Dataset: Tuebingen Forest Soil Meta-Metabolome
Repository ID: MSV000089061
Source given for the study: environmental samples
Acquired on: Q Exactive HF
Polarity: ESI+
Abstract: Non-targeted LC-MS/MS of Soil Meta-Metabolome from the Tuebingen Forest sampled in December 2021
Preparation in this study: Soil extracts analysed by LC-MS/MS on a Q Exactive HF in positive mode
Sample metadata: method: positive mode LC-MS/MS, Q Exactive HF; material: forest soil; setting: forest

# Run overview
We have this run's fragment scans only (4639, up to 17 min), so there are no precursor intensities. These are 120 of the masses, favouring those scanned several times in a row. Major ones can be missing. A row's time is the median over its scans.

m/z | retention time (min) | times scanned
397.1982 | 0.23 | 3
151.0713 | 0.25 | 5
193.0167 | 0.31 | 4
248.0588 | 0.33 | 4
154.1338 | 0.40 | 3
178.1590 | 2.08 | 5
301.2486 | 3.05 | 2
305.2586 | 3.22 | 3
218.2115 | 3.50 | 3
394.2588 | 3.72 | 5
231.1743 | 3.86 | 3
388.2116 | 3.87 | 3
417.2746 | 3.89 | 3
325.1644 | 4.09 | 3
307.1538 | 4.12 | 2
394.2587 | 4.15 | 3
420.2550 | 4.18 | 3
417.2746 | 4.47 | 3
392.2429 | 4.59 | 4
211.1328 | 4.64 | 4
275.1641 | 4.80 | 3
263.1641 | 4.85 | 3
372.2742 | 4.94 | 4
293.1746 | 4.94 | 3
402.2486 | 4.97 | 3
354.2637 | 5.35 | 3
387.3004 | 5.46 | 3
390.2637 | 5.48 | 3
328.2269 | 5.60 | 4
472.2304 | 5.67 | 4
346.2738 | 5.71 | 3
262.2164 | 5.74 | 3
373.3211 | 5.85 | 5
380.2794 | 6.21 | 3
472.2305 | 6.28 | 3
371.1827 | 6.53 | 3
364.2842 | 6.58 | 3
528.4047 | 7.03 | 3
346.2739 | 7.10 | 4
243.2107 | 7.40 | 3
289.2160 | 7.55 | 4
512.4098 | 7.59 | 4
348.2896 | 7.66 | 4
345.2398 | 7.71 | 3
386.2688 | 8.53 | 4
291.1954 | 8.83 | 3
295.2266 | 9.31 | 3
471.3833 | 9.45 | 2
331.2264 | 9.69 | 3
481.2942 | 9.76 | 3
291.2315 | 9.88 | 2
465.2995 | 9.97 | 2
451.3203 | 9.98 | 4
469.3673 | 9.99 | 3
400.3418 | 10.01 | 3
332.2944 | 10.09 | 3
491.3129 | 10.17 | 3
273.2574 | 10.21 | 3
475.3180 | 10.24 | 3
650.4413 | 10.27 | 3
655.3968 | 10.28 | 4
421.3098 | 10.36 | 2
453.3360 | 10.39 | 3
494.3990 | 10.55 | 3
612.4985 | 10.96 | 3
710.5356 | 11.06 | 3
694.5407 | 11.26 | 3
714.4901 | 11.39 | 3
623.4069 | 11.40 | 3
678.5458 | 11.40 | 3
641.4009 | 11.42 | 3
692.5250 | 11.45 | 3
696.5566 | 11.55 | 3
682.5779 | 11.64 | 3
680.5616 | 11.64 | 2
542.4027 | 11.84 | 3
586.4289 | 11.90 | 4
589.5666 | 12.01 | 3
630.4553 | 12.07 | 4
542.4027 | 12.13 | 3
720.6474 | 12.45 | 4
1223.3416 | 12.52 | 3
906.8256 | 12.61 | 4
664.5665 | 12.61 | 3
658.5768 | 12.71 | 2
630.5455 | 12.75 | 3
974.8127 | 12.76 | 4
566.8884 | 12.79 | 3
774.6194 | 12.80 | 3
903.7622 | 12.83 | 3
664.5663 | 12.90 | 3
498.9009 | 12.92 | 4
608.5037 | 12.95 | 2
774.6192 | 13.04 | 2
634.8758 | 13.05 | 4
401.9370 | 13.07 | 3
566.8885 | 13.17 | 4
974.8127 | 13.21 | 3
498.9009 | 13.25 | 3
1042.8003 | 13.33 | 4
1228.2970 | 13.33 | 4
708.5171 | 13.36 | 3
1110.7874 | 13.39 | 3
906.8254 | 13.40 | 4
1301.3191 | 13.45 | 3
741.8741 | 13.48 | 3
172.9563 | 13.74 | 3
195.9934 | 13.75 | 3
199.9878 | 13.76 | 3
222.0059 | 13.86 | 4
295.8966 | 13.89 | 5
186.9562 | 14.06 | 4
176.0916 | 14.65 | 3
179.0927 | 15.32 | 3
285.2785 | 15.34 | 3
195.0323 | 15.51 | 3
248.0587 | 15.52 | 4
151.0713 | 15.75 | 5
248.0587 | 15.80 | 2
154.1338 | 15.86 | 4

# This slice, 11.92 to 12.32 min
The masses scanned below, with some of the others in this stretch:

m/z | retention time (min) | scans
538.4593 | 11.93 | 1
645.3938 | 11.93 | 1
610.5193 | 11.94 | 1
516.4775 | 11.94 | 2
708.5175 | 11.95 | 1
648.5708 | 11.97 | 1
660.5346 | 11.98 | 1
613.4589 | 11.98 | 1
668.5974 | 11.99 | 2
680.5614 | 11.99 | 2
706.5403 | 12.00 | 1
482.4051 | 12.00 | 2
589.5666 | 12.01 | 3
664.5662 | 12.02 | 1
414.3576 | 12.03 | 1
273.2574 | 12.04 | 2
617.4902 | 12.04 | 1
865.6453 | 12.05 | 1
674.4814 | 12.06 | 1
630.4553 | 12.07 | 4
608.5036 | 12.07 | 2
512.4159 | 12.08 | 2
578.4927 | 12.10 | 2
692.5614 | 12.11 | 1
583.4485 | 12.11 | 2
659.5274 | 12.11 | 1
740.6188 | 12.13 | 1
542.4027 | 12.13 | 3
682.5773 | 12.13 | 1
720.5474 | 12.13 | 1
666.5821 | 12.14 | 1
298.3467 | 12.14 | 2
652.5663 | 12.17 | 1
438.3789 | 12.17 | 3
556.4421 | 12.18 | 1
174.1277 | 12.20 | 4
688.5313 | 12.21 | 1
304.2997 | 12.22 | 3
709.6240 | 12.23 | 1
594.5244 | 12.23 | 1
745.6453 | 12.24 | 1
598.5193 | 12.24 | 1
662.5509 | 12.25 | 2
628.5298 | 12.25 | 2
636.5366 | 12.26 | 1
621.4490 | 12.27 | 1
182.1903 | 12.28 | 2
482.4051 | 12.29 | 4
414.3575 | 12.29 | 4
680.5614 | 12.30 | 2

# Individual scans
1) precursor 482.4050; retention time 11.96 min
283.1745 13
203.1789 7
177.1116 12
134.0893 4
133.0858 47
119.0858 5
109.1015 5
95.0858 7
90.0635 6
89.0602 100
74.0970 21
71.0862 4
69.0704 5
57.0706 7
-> Ion formula C25H56NO7+; adduct and structure open.
Assigned peaks:
- 57.0706: C4H9+
- 69.0704: C5H9+
- 95.0858: C7H11+
- 109.1015: C8H13+
- 119.0858: C9H11+
- 203.1789: C15H23+

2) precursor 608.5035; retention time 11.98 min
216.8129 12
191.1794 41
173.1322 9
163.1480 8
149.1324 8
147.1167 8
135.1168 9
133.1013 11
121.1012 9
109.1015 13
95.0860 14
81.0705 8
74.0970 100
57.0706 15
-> Ion formula C40H66NO3+; adduct and structure open.
Assigned peaks:
- 57.0706: C4H9+
- 81.0705: C6H9+
- 95.0860: C7H11+
- 109.1015: C8H13+
- 149.1324: C11H17+
- 163.1480: C12H19+
- 191.1794: C14H23+

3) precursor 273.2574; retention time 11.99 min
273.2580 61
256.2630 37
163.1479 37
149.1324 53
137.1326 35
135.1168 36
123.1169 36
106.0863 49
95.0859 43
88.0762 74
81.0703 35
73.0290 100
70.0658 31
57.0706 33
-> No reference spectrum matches. Formula: undetermined. Fragments with one fitting formula: 149.1324 C11H17+, 137.1326 C10H17+, 95.0859 C7H11+, 81.0703 C6H9+, 73.0290 C3H5O2+.

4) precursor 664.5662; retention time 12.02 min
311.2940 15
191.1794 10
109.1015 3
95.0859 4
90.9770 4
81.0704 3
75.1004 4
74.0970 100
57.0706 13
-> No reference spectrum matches. Candidate ion formulas, none certain: C44H74NO3+ 0.73. Under C44H74NO3+: assigned ions: 311.2940 C20H39O2+, 191.1794 C14H23+, 57.0706 C4H9+.

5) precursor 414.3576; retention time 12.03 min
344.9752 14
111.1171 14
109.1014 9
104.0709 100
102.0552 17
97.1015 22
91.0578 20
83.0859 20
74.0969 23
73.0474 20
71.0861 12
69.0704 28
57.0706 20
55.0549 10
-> Ion formula C24H48NO4+; adduct and structure open.
Assigned peaks:
- 55.0549: C4H7+
- 57.0706: C4H9+
- 69.0704: C5H9+
- 71.0861: C5H11+
- 74.0969: C4H12N+
- 83.0859: C6H11+
- 97.1015: C7H13+
- 102.0552: C4H8NO2+
- 104.0709: C4H10NO2+
- 109.1014: C8H13+
- 111.1171: C8H15+

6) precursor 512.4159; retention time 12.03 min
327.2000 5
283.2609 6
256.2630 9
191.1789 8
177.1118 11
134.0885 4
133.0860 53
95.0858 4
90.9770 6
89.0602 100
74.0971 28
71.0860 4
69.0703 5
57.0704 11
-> Ion formula C26H58NO8+; adduct and structure open. Likely class: Organooxygen compounds.
Assigned peaks:
- 57.0704: C4H9+
- 69.0703: C5H9+
- 89.0602: C4H9O2+
- 95.0858: C7H11+
- 177.1118: C8H17O4+
- 191.1789: C14H23+
- 256.2630: C16H34NO+

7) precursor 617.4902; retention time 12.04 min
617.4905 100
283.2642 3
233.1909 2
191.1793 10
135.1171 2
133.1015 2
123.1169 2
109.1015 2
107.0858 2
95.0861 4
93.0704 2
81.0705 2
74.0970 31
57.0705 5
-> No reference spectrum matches. Candidate ion formulas, none certain: C37H65N2O5+ 0.11. Fragments with one fitting formula: 109.1015 C8H13+, 107.0858 C8H11+, 95.0861 C7H11+, 93.0704 C7H9+, 74.0970 C4H12N+.

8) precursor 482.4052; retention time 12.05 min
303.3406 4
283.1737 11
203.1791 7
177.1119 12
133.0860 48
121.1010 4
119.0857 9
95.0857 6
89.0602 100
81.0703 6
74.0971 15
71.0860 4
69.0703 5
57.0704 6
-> Ion C25H56NO7+, likely [M+NH4]+ of C25H52O7; structure open. Likely class: Organooxygen compounds.
Structure candidates for C25H52O7 [M+NH4]+, most likely first:
- CCCCCCCCCCCCCOCCOCCOCCOCCOCCOCCO (0.21)
- CCCCCCCCCCCC(C)OCCOCCOCCOCCOCCOCCO (in silico) (0.12)
- CC(C)CCCCCCCCCCOCCOCCOCCOCCOCCOCCO (0.03)
- none of these (0.64)
Assigned peaks:
- 57.0704: C4H9+
- 69.0703: C5H9+
- 81.0703: C6H9+
- 95.0857: C7H11+
- 119.0857: C9H11+
- 203.1791: C15H23+

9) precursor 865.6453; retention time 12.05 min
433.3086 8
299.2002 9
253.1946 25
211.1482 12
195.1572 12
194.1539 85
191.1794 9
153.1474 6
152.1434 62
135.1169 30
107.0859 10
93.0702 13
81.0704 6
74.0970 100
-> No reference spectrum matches. Formula: undetermined. Fragments with one fitting formula: 152.1434 C10H18N+, 107.0859 C8H11+, 93.0702 C7H9+, 81.0704 C6H9+, 74.0970 C4H12N+.

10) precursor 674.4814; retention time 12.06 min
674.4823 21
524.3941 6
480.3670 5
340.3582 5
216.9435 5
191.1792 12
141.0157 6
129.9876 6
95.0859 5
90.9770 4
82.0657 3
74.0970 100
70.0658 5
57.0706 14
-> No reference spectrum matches. Candidate ion formulas, none certain: C34H69NNaO10+ 0.10. Fragments with one fitting formula: 95.0859 C7H11+, 74.0970 C4H12N+.

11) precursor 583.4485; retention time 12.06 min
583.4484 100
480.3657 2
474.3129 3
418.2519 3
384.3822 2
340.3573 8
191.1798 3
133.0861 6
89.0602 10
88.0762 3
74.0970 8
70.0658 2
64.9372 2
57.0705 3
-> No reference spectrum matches. Formula: undetermined. Fragments with one fitting formula: 89.0602 C4H9O2+, 88.0762 C4H10NO+, 74.0970 C4H12N+. Commonly read as 89.0602 (polyethylene glycol unit), though other structures fit.

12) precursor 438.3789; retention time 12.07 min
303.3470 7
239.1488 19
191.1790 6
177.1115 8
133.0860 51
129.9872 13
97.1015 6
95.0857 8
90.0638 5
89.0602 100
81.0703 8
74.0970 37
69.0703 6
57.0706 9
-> Ion formula C23H52NO6+; adduct and structure open. Likely class: Organooxygen compounds.
Assigned peaks:
- 57.0706: C4H9+
- 69.0703: C5H9+
- 81.0703: C6H9+
- 95.0857: C7H11+
- 97.1015: C7H13+
- 191.1790: C14H23+
- 239.1488: C10H23O6+ (C13H29N lost)

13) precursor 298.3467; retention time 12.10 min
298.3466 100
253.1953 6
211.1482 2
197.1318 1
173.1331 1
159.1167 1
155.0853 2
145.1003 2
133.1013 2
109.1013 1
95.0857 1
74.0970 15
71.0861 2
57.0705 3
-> Ion formula C20H44N+; adduct and structure open.
Assigned peaks:
- 57.0705: C4H9+
- 71.0861: C5H11+
- 74.0970: C4H12N+
- 298.3466: C20H44N+ precursor

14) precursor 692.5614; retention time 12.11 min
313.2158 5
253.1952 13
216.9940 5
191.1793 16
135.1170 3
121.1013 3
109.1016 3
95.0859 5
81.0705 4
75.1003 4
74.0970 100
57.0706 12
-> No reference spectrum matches. Candidate ion formulas, none certain: C45H74NO4+ 0.76. Under C45H74NO4+: assigned ions: 313.2158 C21H29O2+, 253.1952 C19H25+, 191.1793 C14H23+, 95.0859 C7H11+, 57.0706 C4H9+.

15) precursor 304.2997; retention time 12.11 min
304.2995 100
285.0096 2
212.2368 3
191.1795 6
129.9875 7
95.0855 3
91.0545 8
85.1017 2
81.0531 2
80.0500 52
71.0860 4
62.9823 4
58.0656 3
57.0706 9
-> [M]+ of C21H38N: Cetylpyridinium, CCCCCCCCCCCCCCCC[n+]1ccccc1, or an isomer much like it. Likely class: Pyridines and derivatives.
Assigned peaks:
- 57.0706: C4H9+
- 58.0656: C3H8N+
- 71.0860: C5H11+
- 80.0500: C5H6N+
- 91.0545: C7H7+
- 95.0855: C7H11+
- 191.1795: C14H23+ (C7H15N lost)
- 212.2368: C14H30N+ (C7H8 lost)
- 304.2995: C21H38N+ precursor

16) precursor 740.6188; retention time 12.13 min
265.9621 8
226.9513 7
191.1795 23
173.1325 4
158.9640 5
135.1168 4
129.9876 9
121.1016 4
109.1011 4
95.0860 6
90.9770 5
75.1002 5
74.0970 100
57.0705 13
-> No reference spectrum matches. Candidate ion formulas, none certain: C47H82NO5+ 0.75. Under C47H82NO5+: fragments: 191.1795 C14H23+, 109.1011 C8H13+, 95.0860 C7H11+, 57.0705 C4H9+.

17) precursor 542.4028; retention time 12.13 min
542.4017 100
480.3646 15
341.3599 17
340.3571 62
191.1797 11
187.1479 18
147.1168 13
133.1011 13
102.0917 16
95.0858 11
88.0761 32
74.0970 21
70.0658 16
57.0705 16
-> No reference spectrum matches. Formula: undetermined. Fragments with one fitting formula: 102.0917 C5H12NO+, 95.0858 C7H11+, 88.0761 C4H10NO+.

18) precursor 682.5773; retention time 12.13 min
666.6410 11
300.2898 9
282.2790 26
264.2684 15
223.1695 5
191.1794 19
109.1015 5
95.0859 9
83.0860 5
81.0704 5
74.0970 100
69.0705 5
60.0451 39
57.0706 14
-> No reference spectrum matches. Formula: undetermined. Fragments with one fitting formula: 95.0859 C7H11+, 81.0704 C6H9+, 74.0970 C4H12N+.

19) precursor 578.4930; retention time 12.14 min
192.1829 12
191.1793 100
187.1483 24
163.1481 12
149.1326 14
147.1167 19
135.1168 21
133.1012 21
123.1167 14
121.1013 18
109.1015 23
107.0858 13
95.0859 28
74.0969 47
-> Ion formula probably C39H64NO2+.
Assigned peaks:
- 95.0859: C7H11+
- 107.0858: C8H11+
- 109.1015: C8H13+
- 149.1326: C11H17+
- 163.1481: C12H19+
- 187.1483: C14H19+
- 191.1793: C14H23+

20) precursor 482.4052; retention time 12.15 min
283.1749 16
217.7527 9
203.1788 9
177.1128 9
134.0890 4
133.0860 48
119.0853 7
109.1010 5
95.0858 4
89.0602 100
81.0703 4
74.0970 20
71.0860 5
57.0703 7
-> Ion C25H56NO7+, likely [M+NH4]+ of C25H52O7; structure open. Likely class: Organooxygen compounds.
Structure candidates for C25H52O7 [M+NH4]+, most likely first:
- CCCCCCCCCCCCCOCCOCCOCCOCCOCCOCCO (0.21)
- CCCCCCCCCCCC(C)OCCOCCOCCOCCOCCOCCO (in silico) (0.12)
- CC(C)CCCCCCCCCCOCCOCCOCCOCCOCCOCCO (0.03)
- none of these (0.64)
Assigned peaks:
- 57.0703: C4H9+
- 71.0860: C5H11+
- 95.0858: C7H11+
- 109.1010: C8H13+
- 119.0853: C9H11+
- 203.1788: C15H23+
- 283.1749: C12H27O7+ (C13H29N lost)

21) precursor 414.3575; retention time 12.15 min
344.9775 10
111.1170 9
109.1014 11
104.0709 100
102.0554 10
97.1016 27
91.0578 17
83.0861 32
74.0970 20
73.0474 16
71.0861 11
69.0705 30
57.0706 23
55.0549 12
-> Ion formula C24H48NO4+; adduct and structure open. Likely class: Carboxylic acids and derivatives.
Assigned peaks:
- 55.0549: C4H7+
- 57.0706: C4H9+
- 69.0705: C5H9+
- 71.0861: C5H11+
- 74.0970: C4H12N+
- 83.0861: C6H11+
- 97.1016: C7H13+
- 102.0554: C4H8NO2+
- 104.0709: C4H10NO2+
- 109.1014: C8H13+
- 111.1170: C8H15+

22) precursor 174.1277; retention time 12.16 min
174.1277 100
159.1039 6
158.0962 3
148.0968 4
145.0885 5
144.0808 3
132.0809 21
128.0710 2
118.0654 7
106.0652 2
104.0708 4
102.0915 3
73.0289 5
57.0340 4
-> Ion C12H16N+, likely [M+H]+ of C12H15N; structure open.
Structure candidates for C12H15N [M+H]+, most likely first:
- 2,2,4-Trimethyl-1,2-dihydroquinoline, CC1=CC(C)(C)Nc2ccccc21 (0.22)
- 8b-methyl-2,3,3a,4-tetrahydro-1H-cyclopenta[b]indole, CC12CCCC1Nc1ccccc12 (0.05)
- 2,3,3a,4,5,6-hexahydro-1H-benzo[de]quinoline, c1cc2c3c(c1)NCCC3CCC2 (0.05)
- none of these (0.68)
Assigned peaks:
- 106.0652: C7H8N+ (C5H8 lost)
- 118.0654: C8H8N+ (C4H8 lost)
- 132.0809: C9H10N+ (C3H6 lost)
- 144.0808: C10H10N+ (C2H6 lost)
- 158.0962: C11H12N+ (CH4 lost)
- 159.1039: C11H13N+•
- 174.1277: C12H16N+ precursor

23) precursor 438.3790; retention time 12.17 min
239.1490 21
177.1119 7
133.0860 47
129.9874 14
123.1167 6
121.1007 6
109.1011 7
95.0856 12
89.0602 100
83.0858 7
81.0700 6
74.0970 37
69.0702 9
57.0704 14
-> Ion formula C23H52NO6+; adduct and structure open. Likely class: Organooxygen compounds.
Assigned peaks:
- 57.0704: C4H9+
- 69.0702: C5H9+
- 81.0700: C6H9+
- 83.0858: C6H11+
- 95.0856: C7H11+
- 109.1011: C8H13+
- 239.1490: C10H23O6+ (C13H29N lost)

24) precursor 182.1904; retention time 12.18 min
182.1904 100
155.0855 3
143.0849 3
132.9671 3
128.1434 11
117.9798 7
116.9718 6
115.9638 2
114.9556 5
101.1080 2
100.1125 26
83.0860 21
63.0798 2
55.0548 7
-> Ion formula C12H24N+; adduct and structure open. Likely class: Organonitrogen compounds.
Assigned peaks:
- 55.0548: C4H7+ (C8H17N lost)
- 83.0860: C6H11+ (C6H13N lost)
- 100.1125: C6H14N+ (C6H10 lost)
- 128.1434: C8H18N+ (C4H6 lost)
- 182.1904: C12H24N+ precursor

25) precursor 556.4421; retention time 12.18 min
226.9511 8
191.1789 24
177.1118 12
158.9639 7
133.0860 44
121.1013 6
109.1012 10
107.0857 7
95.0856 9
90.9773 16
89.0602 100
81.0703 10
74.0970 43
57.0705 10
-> Ion formula probably C28H62NO9+.
Assigned peaks:
- 57.0705: C4H9+
- 81.0703: C6H9+
- 89.0602: C4H9O2+
- 95.0856: C7H11+
- 107.0857: C8H11+
- 109.1012: C8H13+
- 177.1118: C8H17O4+
- 191.1789: C14H23+

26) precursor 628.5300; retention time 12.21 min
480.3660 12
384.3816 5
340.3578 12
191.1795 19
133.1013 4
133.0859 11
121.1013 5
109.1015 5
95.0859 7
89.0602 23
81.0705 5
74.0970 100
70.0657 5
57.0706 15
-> Ion formula C40H70NO4+; adduct and structure open.
Assigned peaks:
- 57.0706: C4H9+
- 81.0705: C6H9+
- 95.0859: C7H11+
- 109.1015: C8H13+
- 191.1795: C14H23+
- 340.3578: C22H46NO+

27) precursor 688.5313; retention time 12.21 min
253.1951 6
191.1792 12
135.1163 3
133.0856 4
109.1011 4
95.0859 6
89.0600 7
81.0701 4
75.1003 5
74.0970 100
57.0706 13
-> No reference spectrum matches. Formula: undetermined. Fragments with one fitting formula: 95.0859 C7H11+, 89.0600 C4H9O2+, 74.0970 C4H12N+.

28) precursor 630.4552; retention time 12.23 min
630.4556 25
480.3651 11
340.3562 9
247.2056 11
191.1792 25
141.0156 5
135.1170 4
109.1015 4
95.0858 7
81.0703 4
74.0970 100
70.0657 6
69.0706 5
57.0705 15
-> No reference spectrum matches. Formula: undetermined. Fragments with one fitting formula: 95.0858 C7H11+, 74.0970 C4H12N+.

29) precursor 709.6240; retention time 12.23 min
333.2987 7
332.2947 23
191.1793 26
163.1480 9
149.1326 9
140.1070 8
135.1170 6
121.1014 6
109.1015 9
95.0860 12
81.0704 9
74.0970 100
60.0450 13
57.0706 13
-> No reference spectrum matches. Candidate ion formulas, none certain: C46H81N2O3+ 0.74. Top candidate: [M+H]+ of C46H80N2O3. Under C46H81N2O3+: fragments: 332.2947 C22H38NO+, 191.1793 C14H23+, 163.1480 C12H19+, 149.1326 C11H17+, 140.1070 C8H14NO+, 109.1015 C8H13+, 95.0860 C7H11+, 81.0704 C6H9+, 74.0970 C4H12N+, 60.0450 C2H6NO+, 57.0706 C4H9+.

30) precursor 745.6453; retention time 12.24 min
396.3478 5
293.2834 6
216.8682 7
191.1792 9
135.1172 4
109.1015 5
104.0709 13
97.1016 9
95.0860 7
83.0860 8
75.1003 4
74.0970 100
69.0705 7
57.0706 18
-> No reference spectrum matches. Candidate ion formulas, none certain: C46H85N2O5+ 0.73. Under C46H85N2O5+: fragments: 396.3478 C24H46NO3+, 293.2834 C20H37O+, 191.1792 C14H23+, 109.1015 C8H13+, 104.0709 C4H10NO2+, 97.1016 C7H13+, 95.0860 C7H11+, 83.0860 C6H11+, 74.0970 C4H12N+, 69.0705 C5H9+, 57.0706 C4H9+.

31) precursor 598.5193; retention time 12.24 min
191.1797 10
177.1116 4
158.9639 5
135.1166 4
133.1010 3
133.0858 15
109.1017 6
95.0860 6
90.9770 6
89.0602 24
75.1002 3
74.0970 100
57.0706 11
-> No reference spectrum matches. Formula: undetermined. Fragments with one fitting formula: 109.1017 C8H13+, 95.0860 C7H11+, 89.0602 C4H9O2+, 74.0970 C4H12N+. Commonly read as 89.0602 (polyethylene glycol unit), though other structures fit.

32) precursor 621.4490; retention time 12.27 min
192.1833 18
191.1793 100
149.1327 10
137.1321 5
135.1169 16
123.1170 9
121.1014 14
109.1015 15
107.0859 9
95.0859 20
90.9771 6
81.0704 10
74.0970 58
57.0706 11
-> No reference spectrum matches. Formula: undetermined. Fragments with one fitting formula: 149.1327 C11H17+, 109.1015 C8H13+, 107.0859 C8H11+, 95.0859 C7H11+, 81.0704 C6H9+, 74.0970 C4H12N+.

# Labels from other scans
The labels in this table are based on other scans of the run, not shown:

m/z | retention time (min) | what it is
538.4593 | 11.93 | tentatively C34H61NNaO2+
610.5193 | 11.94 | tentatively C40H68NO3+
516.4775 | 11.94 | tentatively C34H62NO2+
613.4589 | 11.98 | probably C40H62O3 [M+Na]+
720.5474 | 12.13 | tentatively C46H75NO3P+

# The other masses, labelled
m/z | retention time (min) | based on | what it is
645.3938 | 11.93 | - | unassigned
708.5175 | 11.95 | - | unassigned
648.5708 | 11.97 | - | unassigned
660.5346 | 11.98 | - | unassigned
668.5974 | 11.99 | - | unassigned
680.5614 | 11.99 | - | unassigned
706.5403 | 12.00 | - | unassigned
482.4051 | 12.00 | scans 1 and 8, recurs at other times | probably C25H52O7 [M+NH4]+ (perhaps background, or a peak's tail)
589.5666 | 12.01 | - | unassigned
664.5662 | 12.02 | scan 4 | unassigned
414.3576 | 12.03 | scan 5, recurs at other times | C24H48NO4+ (perhaps background, or a peak's tail)
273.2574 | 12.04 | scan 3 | unassigned
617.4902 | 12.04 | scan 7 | unassigned
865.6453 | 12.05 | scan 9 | unassigned
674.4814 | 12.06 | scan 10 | unassigned
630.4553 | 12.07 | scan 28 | unassigned
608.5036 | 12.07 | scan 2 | C40H66NO3+
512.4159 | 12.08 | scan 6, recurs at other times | C26H58NO8+ (perhaps background, or a peak's tail)
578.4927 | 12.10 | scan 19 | tentatively C39H64NO2+
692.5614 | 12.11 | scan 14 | unassigned
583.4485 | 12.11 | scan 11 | unassigned
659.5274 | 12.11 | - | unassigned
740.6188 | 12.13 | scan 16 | unassigned
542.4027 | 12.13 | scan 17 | unassigned
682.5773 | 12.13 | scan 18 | unassigned
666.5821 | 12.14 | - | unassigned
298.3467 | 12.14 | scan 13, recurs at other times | C20H44N+ (perhaps background, or a peak's tail)
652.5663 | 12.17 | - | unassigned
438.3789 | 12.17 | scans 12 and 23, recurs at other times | C23H52NO6+ (perhaps background, or a peak's tail)
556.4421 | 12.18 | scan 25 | tentatively C28H62NO9+
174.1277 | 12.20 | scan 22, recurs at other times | probably C12H15N [M+H]+ (perhaps background, or a peak's tail)
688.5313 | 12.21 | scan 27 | unassigned
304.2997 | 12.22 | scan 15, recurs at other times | Cetylpyridinium or an isomer, C21H38N [M]+, usually a lab contaminant (perhaps background, or a peak's tail)
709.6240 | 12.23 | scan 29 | unassigned
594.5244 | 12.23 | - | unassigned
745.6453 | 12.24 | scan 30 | unassigned
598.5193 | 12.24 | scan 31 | unassigned
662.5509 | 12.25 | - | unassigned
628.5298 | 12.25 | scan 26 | C40H70NO4+
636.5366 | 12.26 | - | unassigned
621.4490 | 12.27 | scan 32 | unassigned
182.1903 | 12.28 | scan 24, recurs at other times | C12H24N+ (perhaps background, or a peak's tail)
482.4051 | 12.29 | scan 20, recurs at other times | probably C25H52O7 [M+NH4]+ (perhaps background, or a peak's tail)
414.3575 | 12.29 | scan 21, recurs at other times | C24H48NO4+ (perhaps background, or a peak's tail)
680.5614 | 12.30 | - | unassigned